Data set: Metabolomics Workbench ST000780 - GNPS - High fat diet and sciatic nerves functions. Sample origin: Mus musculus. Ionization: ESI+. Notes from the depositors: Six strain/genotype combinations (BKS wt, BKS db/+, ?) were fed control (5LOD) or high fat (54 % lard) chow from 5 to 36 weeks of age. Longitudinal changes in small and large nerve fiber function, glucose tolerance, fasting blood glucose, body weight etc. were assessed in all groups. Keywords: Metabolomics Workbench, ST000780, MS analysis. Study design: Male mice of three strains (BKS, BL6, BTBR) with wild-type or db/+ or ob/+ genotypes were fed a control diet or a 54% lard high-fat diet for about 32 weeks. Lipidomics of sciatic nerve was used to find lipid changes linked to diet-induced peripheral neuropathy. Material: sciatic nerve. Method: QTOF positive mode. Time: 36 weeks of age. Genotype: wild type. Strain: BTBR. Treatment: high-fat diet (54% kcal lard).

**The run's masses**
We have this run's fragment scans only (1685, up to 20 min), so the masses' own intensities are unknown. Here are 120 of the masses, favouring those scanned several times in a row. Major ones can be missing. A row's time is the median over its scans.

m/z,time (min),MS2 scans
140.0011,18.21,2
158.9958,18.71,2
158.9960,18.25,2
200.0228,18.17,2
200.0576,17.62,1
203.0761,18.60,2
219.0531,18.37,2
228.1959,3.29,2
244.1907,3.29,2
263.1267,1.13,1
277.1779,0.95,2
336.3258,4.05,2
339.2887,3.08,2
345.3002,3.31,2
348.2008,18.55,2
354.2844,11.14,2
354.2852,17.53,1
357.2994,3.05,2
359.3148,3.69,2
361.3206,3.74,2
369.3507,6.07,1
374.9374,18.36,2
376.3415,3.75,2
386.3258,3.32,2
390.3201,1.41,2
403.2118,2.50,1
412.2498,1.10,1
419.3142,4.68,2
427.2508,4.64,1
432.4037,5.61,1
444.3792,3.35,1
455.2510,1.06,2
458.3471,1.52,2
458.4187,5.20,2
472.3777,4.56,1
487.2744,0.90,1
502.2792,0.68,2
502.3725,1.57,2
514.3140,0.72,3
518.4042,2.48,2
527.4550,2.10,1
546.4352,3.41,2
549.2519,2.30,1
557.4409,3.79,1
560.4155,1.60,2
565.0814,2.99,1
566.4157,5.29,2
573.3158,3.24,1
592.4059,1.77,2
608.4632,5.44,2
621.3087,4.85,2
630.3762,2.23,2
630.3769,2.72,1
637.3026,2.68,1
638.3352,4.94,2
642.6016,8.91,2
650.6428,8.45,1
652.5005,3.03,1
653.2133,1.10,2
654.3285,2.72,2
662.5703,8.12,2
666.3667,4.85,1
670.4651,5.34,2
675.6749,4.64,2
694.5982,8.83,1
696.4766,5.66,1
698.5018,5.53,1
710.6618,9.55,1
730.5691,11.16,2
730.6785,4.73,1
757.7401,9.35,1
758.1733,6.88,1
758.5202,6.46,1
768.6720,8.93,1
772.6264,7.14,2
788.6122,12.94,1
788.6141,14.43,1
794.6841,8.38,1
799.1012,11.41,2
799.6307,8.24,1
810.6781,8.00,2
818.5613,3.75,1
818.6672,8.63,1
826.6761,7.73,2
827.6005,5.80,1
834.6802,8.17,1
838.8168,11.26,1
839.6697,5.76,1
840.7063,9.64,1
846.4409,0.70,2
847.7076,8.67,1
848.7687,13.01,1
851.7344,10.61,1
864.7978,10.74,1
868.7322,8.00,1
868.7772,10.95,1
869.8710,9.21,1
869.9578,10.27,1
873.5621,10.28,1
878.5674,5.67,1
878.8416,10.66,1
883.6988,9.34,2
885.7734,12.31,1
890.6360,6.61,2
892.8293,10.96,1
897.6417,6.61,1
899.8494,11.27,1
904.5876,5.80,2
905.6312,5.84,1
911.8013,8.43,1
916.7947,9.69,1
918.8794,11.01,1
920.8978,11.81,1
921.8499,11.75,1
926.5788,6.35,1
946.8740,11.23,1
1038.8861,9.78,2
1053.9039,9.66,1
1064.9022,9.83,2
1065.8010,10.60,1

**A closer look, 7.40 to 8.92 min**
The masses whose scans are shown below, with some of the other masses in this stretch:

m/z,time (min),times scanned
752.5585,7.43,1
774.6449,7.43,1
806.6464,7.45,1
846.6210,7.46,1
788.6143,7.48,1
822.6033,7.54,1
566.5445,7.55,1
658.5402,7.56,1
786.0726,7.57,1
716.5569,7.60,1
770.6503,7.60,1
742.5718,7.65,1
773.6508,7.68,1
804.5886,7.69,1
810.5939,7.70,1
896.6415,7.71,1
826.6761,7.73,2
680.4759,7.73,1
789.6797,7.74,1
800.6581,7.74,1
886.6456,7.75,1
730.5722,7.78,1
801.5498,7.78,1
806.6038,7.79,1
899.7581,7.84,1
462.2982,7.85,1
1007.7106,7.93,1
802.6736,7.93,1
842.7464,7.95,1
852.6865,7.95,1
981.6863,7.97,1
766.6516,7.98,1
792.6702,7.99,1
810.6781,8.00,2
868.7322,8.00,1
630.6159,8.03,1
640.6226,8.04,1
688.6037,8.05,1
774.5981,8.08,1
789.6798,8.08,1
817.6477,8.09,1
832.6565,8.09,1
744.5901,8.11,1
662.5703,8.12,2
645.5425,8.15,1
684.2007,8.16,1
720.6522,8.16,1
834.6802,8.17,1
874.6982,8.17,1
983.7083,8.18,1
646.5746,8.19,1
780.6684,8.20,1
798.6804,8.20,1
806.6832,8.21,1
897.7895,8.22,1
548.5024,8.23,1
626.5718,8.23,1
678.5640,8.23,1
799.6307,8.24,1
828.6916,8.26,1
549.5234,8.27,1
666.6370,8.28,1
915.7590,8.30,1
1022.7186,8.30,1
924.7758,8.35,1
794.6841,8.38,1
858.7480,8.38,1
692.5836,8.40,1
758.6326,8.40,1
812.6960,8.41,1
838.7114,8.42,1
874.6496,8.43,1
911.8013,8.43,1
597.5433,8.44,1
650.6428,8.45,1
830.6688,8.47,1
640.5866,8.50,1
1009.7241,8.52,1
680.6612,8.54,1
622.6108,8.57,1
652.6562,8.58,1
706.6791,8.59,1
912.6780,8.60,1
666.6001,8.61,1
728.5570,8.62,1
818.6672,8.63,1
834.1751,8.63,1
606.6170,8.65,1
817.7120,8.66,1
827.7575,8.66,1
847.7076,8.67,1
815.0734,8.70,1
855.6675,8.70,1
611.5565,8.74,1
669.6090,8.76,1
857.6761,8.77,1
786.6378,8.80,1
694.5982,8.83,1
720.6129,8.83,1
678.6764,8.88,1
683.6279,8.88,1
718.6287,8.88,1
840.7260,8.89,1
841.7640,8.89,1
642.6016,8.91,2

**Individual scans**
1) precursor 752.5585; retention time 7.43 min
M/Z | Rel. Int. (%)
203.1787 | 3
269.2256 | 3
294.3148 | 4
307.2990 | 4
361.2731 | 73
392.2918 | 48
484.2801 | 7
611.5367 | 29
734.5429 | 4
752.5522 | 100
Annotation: [M+H]+ of C43H78NO7P. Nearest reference: PE O-38:5; the fit is partial. Sum composition; the individual chains are not resolved.
Peak assignments: 203.1787 = C15H23+; 269.2256 = C20H29+; 294.3148 = C20H40N+; 307.2990 = C21H39O+; 361.2731 = C23H37O3+; 392.2918 = C20H43NO4P+; 484.2801 = C25H43NO6P+; 752.5522 = precursor

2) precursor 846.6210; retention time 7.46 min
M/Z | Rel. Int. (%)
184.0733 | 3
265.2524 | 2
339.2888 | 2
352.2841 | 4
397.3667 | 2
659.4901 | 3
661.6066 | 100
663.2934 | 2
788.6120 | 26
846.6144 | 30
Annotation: Likely formula C46H88NO10P ([M+H]+, ion C46H89NO10P+). Likely class: Glycerophospholipids.
Peak assignments: 788.6120 = C44H87NO8P+ (C2H2O2 lost); 846.6144 = precursor

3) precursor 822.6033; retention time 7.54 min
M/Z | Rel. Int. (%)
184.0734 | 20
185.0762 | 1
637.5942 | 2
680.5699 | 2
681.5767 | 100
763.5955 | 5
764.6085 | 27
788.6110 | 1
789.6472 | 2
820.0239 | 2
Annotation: Composition C47H85NO8P+; not identified further.

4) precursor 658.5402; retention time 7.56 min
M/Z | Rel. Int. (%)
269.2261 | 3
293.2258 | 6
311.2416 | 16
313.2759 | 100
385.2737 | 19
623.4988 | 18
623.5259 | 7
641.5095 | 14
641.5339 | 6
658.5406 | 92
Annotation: Composition C41H72NO5+; not identified further. Likely class: Glycerolipids.
Peak assignments: 293.2258 = C22H29+; 313.2759 = C22H35N+•; 385.2737 = C25H37O3+; 658.5406 = precursor

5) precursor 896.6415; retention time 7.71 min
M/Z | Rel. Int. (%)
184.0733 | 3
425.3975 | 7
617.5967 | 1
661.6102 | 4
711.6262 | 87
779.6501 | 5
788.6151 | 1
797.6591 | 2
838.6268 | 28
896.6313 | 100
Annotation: Likely the lipid PS 44:4 (C50H90NO10P, [M+H]+).
Peak assignments: 425.3975 = C27H53O3+; 661.6102 = C43H81O4+; 711.6262 = C47H83O4+; 838.6268 = C48H89NO8P+ (C2H2O2 lost); 896.6313 = precursor

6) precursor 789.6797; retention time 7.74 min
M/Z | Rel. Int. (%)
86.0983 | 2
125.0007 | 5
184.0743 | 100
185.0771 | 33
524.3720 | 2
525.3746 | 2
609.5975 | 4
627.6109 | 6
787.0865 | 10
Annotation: SM 40:0;O2, C45H93N2O6P, [M+H]+; sphingomyelin by its class-specific fragments. Only the total of carbons and double bonds is known.
Peak assignments: 125.0007 = C2H6O4P+; 184.0743 = C5H15NO4P+; 609.5975 = C43H77O+; 627.6109 = C43H79O2+

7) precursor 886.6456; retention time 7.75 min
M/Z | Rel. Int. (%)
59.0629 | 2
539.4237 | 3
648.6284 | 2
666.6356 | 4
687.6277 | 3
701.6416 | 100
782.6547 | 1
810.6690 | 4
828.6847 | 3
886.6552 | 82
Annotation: Lipid: PS 43:2 (C49H92NO10P, [M+H]+).
Peak assignments: 701.6416 = C46H85O4+; 886.6552 = precursor

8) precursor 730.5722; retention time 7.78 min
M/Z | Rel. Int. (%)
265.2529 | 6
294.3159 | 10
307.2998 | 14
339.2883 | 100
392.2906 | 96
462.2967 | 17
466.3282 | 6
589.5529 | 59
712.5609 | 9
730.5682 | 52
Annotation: C41H80NO7P, [M+H]+: PE O-36:2 or an isomer (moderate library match). Only the total of carbons and double bonds is known.
Peak assignments: 265.2529 = C18H33O+; 294.3159 = C20H40N+; 307.2998 = C21H39O+; 339.2883 = C21H39O3+; 392.2906 = C20H43NO4P+; 462.2967 = C23H45NO6P+; 589.5529 = C39H73O3+; 730.5682 = precursor

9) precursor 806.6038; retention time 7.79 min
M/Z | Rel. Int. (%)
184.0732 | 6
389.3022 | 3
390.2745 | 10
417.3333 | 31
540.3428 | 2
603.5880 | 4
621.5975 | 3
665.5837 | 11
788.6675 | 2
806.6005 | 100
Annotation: Composition C47H85NO7P+; not identified further.

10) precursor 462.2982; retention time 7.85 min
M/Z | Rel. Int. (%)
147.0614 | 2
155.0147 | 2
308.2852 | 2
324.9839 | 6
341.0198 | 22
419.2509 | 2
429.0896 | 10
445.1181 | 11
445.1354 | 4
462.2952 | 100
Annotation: Reads as siloxane background ion.

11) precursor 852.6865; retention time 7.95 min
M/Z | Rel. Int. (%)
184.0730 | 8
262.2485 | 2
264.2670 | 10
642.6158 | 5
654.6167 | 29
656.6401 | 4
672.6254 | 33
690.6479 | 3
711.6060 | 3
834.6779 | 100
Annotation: Likely formula C50H93NO9 ([M+H]+, ion C50H94NO9+). Likely class: Sphingolipids.
Peak assignments: 264.2670 = C18H34N+; 654.6167 = C44H80NO2+; 834.6779 = C50H92NO8+ (H2O lost)

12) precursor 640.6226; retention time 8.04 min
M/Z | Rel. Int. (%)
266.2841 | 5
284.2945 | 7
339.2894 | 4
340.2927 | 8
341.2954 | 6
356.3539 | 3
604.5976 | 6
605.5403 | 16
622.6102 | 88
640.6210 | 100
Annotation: A weak lead: Cer 40:0;O3, C40H81NO4, [M+H]+.
Peak assignments: 266.2841 = C18H36N+; 284.2945 = C18H38NO+; 339.2894 = C21H39O3+; 622.6102 = C40H80NO3+ (H2O lost); 640.6210 = precursor

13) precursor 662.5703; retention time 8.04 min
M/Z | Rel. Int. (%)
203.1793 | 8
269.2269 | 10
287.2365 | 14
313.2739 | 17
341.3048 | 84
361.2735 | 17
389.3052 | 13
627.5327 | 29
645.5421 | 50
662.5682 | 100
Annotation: Fragments are those of a diacylglycerol. Mass fits DG 38:4, C41H72O5, as [M+NH4]+.
Peak assignments: 203.1793 = C15H23+; 269.2269 = C20H29+; 287.2365 = C20H31O+; 313.2739 = C19H37O3+; 341.3048 = C21H41O3+; 361.2735 = C23H37O3+; 389.3052 = C25H41O3+; 627.5327 = C41H71O4+ (H2O + NH3 lost); 645.5421 = C41H73O5+ (NH3 lost); 662.5682 = precursor

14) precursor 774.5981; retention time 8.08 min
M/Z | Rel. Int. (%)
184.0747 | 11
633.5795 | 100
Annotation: Composition C43H85NO8P+; not identified further. Likely class: Glycerophospholipids.
Peak assignments: 184.0747 = C12H10NO+; 633.5795 = C41H77O4+

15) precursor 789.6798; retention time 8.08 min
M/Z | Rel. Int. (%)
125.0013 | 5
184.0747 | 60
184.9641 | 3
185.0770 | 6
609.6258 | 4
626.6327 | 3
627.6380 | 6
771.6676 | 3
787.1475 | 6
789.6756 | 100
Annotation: Fragments are those of a sphingomyelin. Mass fits SM 40:0;O2, C45H93N2O6P, as [M+H]+.
Peak assignments: 184.0747 = C12H10NO+; 609.6258 = C39H81N2O2+; 627.6380 = C39H83N2O3+; 789.6756 = precursor

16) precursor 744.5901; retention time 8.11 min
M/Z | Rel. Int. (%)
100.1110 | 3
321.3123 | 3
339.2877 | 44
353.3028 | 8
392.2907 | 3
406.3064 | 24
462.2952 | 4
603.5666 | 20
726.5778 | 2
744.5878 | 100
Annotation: Likely formula C42H82NO7P ([M+H]+, ion C42H83NO7P+). Likely class: Glycerophospholipids.
Peak assignments: 339.2877 = C21H39O3+; 392.2907 = C20H43NO4P+; 406.3064 = C21H45NO4P+; 462.2952 = C23H45NO6P+; 726.5778 = C42H81NO6P+ (H2O lost); 744.5878 = precursor

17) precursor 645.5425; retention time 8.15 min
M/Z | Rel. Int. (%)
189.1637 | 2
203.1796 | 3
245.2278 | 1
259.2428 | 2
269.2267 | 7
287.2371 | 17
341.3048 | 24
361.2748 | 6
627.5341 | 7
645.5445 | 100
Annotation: Comes out with scan 13, and together they fit one molecule, C41H72O5, as [M+NH4]+ there and [M+H]+ here. So this ion is probably C41H73O5+.
Peak assignments: 189.1637 = C14H21+; 203.1796 = C15H23+; 245.2278 = C18H29+; 259.2428 = C19H31+; 269.2267 = C20H29+; 287.2371 = C20H31O+; 341.3048 = C21H41O3+; 361.2748 = C23H37O3+; 627.5341 = C41H71O4+ (H2O lost); 645.5445 = precursor

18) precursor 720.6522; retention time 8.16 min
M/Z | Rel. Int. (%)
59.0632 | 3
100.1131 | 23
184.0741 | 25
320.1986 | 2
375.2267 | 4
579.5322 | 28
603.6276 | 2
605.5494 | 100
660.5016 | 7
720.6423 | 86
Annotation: Tentative formulas, best first: C45H86NO5+, score 0.13. Fragments with one fitting formula: 100.1131 C6H14N+.

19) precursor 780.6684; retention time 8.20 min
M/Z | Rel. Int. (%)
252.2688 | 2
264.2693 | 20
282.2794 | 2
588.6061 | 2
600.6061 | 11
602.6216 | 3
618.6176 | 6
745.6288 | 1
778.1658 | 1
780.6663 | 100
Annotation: Composition C47H90NO7+; not identified further.
Peak assignments: 252.2688 = C17H34N+; 264.2693 = C18H34N+; 282.2794 = C18H36NO+; 588.6061 = C40H78NO+; 600.6061 = C41H78NO+; 602.6216 = C41H80NO+; 618.6176 = C41H80NO2+; 780.6663 = precursor

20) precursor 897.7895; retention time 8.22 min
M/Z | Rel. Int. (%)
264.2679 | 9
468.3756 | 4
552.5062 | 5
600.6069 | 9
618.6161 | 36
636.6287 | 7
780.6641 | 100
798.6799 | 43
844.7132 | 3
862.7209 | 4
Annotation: Best ion formula, uncertain: C53H105N2O8+. A better scan would help confirm this.

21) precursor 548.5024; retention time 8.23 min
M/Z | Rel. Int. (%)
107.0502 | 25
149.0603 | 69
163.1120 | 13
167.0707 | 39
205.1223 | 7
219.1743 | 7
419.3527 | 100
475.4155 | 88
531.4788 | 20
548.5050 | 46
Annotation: Composition C35H66NO3+; not identified further.
Peak assignments: 107.0502 = C7H7O+; 149.0603 = C9H9O2+; 163.1120 = C11H15O+; 167.0707 = C9H11O3+; 205.1223 = C13H17O2+; 219.1743 = C15H23O+; 419.3527 = C27H47O3+; 475.4155 = C31H55O3+ (C4H11N lost); 531.4788 = C35H63O3+ (NH3 lost); 548.5050 = precursor

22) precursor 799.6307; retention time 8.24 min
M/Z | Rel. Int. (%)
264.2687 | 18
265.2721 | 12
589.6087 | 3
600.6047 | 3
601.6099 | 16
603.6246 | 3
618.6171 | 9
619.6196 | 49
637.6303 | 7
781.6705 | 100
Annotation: Best ion formula, uncertain: C45H88N2O7P+. This ion alone may not settle the call.

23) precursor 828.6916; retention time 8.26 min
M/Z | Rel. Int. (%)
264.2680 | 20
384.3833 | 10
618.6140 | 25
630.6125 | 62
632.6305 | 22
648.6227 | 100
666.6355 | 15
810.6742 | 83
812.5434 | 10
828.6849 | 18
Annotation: Likely formula C48H93NO9 ([M+H]+, ion C48H94NO9+). Likely class: Sphingolipids.
Peak assignments: 264.2680 = C18H34N+; 384.3833 = C24H50NO2+; 618.6140 = C45H78+•; 630.6125 = C46H78+•; 632.6305 = C42H82NO2+; 648.6227 = C46H80O+•; 666.6355 = C42H84NO4+; 828.6849 = precursor

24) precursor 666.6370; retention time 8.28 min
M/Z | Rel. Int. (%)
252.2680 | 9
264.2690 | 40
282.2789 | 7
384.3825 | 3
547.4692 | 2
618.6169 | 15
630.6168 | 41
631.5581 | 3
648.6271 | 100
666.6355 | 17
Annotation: Composition C42H84NO4+; not identified further.
Peak assignments: 252.2680 = C17H34N+; 264.2690 = C18H34N+; 282.2789 = C18H36NO+; 618.6169 = C41H80NO2+ (CH4O2 lost); 630.6168 = C42H80NO2+ (2 H2O lost); 648.6271 = C42H82NO3+ (H2O lost); 666.6355 = precursor

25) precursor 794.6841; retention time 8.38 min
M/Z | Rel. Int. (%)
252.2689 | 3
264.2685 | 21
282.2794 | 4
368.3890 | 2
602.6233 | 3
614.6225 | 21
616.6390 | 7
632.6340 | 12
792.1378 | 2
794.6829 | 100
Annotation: Likely formula C48H93NO8 ([M+H-H2O]+, ion C48H92NO7+). Likely class: Sphingolipids.
Peak assignments: 252.2689 = C17H34N+; 264.2685 = C18H34N+; 282.2794 = C18H36NO+; 368.3890 = C24H50NO+; 602.6233 = C41H80NO+; 614.6225 = C42H80NO+; 616.6390 = C42H82NO+; 632.6340 = C42H82NO2+; 794.6829 = precursor

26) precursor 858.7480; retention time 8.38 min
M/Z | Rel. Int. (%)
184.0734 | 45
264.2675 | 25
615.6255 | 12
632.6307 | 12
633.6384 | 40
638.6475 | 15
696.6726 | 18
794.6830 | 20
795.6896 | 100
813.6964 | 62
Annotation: Mass differences fit C2H7N to 813.6964.

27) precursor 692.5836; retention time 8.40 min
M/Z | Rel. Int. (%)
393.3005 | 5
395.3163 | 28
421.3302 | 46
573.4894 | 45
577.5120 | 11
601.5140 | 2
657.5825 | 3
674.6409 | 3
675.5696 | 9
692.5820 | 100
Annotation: Best ion formula, uncertain: C42H78NO6+.
Peak assignments: 393.3005 = C24H41O4+; 395.3163 = C24H43O4+; 421.3302 = C26H45O4+; 573.4894 = C37H65O4+; 692.5820 = precursor

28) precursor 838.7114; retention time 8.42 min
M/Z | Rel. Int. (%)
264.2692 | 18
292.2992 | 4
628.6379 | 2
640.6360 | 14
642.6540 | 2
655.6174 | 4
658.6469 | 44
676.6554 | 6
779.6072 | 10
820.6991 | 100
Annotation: Likely formula C50H95NO8 ([M+H]+, ion C50H96NO8+).
Peak assignments: 264.2692 = C18H34N+; 658.6469 = C44H84NO2+; 820.6991 = C50H94NO7+ (H2O lost)

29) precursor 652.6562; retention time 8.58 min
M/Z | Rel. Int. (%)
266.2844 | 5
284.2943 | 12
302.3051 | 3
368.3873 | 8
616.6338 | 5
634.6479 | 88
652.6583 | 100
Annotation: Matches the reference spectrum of Cer 42:0;O2: C42H85NO3, ion [M+H]+. (ceramide).
Peak assignments: 266.2844 = C18H36N+; 284.2943 = C18H38NO+; 302.3051 = C18H40NO2+; 368.3873 = C24H50NO+; 634.6479 = C42H84NO2+ (H2O lost); 652.6583 = precursor

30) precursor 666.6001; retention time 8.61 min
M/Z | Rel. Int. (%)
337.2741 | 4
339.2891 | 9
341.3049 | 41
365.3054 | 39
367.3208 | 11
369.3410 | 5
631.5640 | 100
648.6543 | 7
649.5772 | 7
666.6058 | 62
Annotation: Level 3: DG 18:0_20:2 | C41H76O5 | [M+NH4]+.
Peak assignments: 337.2741 = C21H37O3+; 339.2891 = C21H39O3+; 341.3049 = C21H41O3+; 365.3054 = C23H41O3+; 367.3208 = C23H43O3+; 631.5640 = C41H75O4+ (H2O + NH3 lost); 649.5772 = C41H77O5+ (NH3 lost); 666.6058 = precursor

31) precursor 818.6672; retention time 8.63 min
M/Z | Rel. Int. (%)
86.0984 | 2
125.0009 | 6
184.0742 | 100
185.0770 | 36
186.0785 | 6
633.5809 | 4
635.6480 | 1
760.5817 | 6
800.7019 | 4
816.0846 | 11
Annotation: Likely formula C46H92NO8P ([M+H]+, ion C46H93NO8P+).
Peak assignments: 125.0009 = C2H6O4P+; 184.0742 = C5H15NO4P+; 633.5809 = C41H77O4+; 760.5817 = C42H83NO8P+ (C4H10 lost)

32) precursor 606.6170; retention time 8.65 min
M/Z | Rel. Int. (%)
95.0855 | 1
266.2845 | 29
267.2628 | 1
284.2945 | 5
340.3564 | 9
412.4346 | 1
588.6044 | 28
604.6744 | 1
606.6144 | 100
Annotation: Composition C40H80NO2+; not identified further. Likely class: Sphingolipids.
Peak assignments: 266.2845 = C18H36N+; 284.2945 = C18H38NO+; 340.3564 = C22H46NO+; 588.6044 = C40H78NO+ (H2O lost); 606.6144 = precursor

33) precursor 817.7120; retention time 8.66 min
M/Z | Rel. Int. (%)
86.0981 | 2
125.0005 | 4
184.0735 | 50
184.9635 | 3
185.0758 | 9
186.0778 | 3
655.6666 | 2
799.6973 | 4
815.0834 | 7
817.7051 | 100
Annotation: SM 42:0;O2, C47H97N2O6P, [M+H]+; sphingomyelin by its class-specific fragments.
Peak assignments: 125.0005 = C2H6O4P+; 184.0735 = C5H15NO4P+

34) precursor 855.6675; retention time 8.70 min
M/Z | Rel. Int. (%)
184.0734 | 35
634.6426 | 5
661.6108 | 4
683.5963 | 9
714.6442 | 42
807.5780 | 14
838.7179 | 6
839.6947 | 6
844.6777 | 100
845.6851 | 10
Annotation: Elutes with scan 33, and the two masses fit one molecule, C47H97N2O6P, as [M+H]+ there and [M+K]+ here. So this ion is probably C47H97KN2O6P+.

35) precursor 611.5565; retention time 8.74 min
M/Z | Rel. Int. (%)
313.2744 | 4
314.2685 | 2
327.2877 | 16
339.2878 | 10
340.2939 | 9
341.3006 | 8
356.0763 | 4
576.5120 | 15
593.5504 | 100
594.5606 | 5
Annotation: Best ion formula, uncertain: C38H75O5+.
Peak assignments: 327.2877 = C20H39O3+; 339.2878 = C21H39O3+; 593.5504 = C38H73O4+ (H2O lost)

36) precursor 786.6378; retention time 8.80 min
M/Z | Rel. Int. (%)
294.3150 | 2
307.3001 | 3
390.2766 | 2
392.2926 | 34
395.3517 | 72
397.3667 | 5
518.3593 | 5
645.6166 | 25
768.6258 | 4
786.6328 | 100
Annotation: Likely formula C45H88NO7P ([M+H]+, ion C45H89NO7P+). Likely class: Glycerophospholipids.
Peak assignments: 307.3001 = C21H39O+; 395.3517 = C25H47O3+; 397.3667 = C25H49O3+; 518.3593 = C27H53NO6P+; 645.6166 = C43H81O3+; 768.6258 = C45H87NO6P+ (H2O lost); 786.6328 = precursor

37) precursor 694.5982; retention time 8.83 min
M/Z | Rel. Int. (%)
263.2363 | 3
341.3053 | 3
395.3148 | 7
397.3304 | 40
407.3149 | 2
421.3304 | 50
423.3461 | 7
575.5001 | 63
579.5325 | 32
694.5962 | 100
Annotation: Likely formula C42H76O6 ([M+NH4]+, ion C42H80NO6+). Likely class: Glycerolipids.
Peak assignments: 263.2363 = C18H31O+; 341.3053 = C21H41O3+; 395.3148 = C24H43O4+; 397.3304 = C24H45O4+; 421.3304 = C26H45O4+; 423.3461 = C26H47O4+; 575.5001 = C37H67O4+; 579.5325 = C37H71O4+; 694.5962 = precursor

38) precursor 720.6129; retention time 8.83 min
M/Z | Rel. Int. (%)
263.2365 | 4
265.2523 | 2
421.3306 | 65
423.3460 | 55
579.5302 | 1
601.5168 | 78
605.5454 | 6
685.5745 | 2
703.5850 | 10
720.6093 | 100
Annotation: Likely formula C44H78O6 ([M+NH4]+, ion C44H82NO6+). Likely class: Glycerolipids.
Peak assignments: 263.2365 = C18H31O+; 421.3306 = C26H45O4+; 423.3460 = C26H47O4+; 601.5168 = C39H69O4+; 703.5850 = C44H79O6+ (NH3 lost); 720.6093 = precursor

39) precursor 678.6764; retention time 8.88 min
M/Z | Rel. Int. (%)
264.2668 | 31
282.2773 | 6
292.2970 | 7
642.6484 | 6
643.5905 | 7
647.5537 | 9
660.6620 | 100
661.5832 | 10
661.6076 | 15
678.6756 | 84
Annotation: Lipid: Cer 18:1;O2/26:0 (C44H87NO3, [M+H]+).
Peak assignments: 660.6620 = C44H86NO2+ (H2O lost); 678.6756 = precursor

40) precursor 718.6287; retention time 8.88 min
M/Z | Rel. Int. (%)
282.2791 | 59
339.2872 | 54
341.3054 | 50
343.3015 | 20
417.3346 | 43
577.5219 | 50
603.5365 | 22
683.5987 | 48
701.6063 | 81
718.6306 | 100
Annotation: Composition C45H84NO5+; not identified further. Likely class: Glycerolipids.
Peak assignments: 282.2791 = C18H36NO+; 341.3054 = C21H41O3+; 343.3015 = C24H39O+; 417.3346 = C27H45O3+; 577.5219 = C37H69O4+; 603.5365 = C39H71O4+; 683.5987 = C45H79O4+ (H2O + NH3 lost); 701.6063 = C45H81O5+ (NH3 lost); 718.6306 = precursor

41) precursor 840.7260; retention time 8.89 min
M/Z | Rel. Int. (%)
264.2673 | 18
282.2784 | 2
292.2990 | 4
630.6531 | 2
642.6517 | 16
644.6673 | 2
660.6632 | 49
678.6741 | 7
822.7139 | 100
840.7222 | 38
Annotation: Likely formula C50H97NO8 ([M+H]+, ion C50H98NO8+).
Peak assignments: 264.2673 = C18H34N+; 642.6517 = C44H84NO+; 660.6632 = C44H86NO2+; 678.6741 = C44H88NO3+; 822.7139 = C50H96NO7+ (H2O lost); 840.7222 = precursor

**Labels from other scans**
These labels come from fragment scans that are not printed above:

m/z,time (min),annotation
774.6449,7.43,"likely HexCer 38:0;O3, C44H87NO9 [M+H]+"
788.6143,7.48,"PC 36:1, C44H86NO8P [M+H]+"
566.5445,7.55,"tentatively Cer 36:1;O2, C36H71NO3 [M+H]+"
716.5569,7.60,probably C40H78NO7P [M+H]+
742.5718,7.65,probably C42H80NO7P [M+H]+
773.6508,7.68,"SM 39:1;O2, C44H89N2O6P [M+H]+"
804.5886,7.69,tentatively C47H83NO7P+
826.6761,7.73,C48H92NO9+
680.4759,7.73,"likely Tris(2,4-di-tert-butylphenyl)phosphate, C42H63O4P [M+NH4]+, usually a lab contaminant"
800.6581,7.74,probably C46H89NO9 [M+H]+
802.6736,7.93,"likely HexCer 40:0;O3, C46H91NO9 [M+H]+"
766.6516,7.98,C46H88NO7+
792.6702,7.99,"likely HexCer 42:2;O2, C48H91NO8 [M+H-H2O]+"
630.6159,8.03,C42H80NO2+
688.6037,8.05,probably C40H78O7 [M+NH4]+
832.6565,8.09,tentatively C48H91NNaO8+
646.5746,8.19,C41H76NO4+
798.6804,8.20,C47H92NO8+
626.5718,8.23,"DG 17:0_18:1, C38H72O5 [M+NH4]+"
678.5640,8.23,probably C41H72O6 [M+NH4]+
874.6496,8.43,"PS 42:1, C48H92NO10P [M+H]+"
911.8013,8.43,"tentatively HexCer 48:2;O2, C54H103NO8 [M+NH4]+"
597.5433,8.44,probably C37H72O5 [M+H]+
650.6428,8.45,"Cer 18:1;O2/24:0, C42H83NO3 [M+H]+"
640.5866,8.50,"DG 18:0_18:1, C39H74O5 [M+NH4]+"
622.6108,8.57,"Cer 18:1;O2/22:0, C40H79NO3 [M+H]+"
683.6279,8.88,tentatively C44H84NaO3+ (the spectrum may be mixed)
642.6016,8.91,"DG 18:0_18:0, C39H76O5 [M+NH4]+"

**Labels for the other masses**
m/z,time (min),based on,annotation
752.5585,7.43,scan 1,"tentatively PE O-38:5 or an isomer, C43H78NO7P [M+H]+"
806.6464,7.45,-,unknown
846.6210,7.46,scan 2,probably C46H88NO10P [M+H]+
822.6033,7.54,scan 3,probably C47H85NO8P+
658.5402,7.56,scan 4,C41H72NO5+
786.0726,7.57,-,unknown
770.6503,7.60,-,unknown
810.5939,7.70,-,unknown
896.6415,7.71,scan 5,"likely PS 44:4, C50H90NO10P [M+H]+"
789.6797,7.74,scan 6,"SM 40:0;O2, C45H93N2O6P [M+H]+"
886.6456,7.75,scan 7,"PS 43:2, C49H92NO10P [M+H]+"
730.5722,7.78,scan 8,"tentatively PE O-36:2 or an isomer, C41H80NO7P [M+H]+"
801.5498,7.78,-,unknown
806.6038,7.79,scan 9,probably C47H85NO7P+
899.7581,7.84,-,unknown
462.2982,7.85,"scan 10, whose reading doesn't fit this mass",unknown
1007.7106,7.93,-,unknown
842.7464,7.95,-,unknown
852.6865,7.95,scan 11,probably C50H93NO9 [M+H]+
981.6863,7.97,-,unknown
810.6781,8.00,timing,probably [M+H]+ of the molecule that gives 792.6702 (likely HexCer 42:2;O2)
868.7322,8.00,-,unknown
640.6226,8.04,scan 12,"tentatively Cer 40:0;O3, C40H81NO4 [M+H]+"
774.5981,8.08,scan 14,C43H85NO8P+
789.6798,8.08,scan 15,"SM 40:0;O2, C45H93N2O6P [M+H]+"
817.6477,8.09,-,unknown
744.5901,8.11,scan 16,probably C42H82NO7P [M+H]+
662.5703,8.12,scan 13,"DG 38:4, C41H72O5 [M+NH4]+"
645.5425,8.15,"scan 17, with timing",probably [M+H]+ of the molecule that gives 662.5703 (DG 38:4)
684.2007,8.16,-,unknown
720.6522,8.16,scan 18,unknown
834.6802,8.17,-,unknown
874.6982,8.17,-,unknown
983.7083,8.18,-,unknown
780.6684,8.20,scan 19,C47H90NO7+
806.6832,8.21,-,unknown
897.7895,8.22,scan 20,tentatively C53H105N2O8+
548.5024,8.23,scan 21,C35H66NO3+
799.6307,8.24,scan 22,tentatively C45H88N2O7P+
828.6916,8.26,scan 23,probably C48H93NO9 [M+H]+
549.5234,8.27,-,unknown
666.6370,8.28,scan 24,C42H84NO4+
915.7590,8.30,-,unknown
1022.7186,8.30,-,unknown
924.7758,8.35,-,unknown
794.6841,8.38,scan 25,probably C48H93NO8 [M+H-H2O]+
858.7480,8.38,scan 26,unknown
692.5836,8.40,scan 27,tentatively C42H78NO6+
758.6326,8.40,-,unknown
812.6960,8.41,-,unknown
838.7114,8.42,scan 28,probably C50H95NO8 [M+H]+
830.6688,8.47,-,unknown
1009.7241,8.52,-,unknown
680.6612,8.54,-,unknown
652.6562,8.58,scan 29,"putatively Cer 42:0;O2, C42H85NO3 [M+H]+"
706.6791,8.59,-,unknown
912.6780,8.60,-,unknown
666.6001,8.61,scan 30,"DG 18:0_20:2, C41H76O5 [M+NH4]+"
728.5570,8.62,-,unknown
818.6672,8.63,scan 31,probably C46H92NO8P [M+H]+
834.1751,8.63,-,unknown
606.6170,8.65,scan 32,C40H80NO2+
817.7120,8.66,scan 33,"SM 42:0;O2, C47H97N2O6P [M+H]+"
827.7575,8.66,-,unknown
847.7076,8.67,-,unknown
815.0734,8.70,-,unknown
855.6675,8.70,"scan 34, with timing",probably [M+K]+ of the molecule that gives 817.7120 (SM 42:0;O2)
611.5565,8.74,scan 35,tentatively C38H75O5+
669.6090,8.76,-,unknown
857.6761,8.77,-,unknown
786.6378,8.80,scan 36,probably C45H88NO7P [M+H]+
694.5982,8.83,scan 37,probably C42H76O6 [M+NH4]+
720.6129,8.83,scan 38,probably C44H78O6 [M+NH4]+
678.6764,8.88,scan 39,"Cer 18:1;O2/26:0, C44H87NO3 [M+H]+"
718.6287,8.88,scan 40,C45H84NO5+
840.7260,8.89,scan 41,probably C50H97NO8 [M+H]+
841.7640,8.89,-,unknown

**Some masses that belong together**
- At 7.99 min, 2 masses probably come from one molecule, likely HexCer 42:2;O2 (C48H91NO8): 792.6702 [M+H-H2O]+ and 810.6781 [M+H]+.
- At 8.12 min, 2 masses probably come from one molecule, DG 38:4 (C41H72O5): 662.5703 [M+NH4]+ and 645.5425 [M+H]+.
- At 8.66 min, 2 masses probably come from one molecule, SM 42:0;O2 (C47H97N2O6P): 817.7120 [M+H]+ and 855.6675 [M+K]+.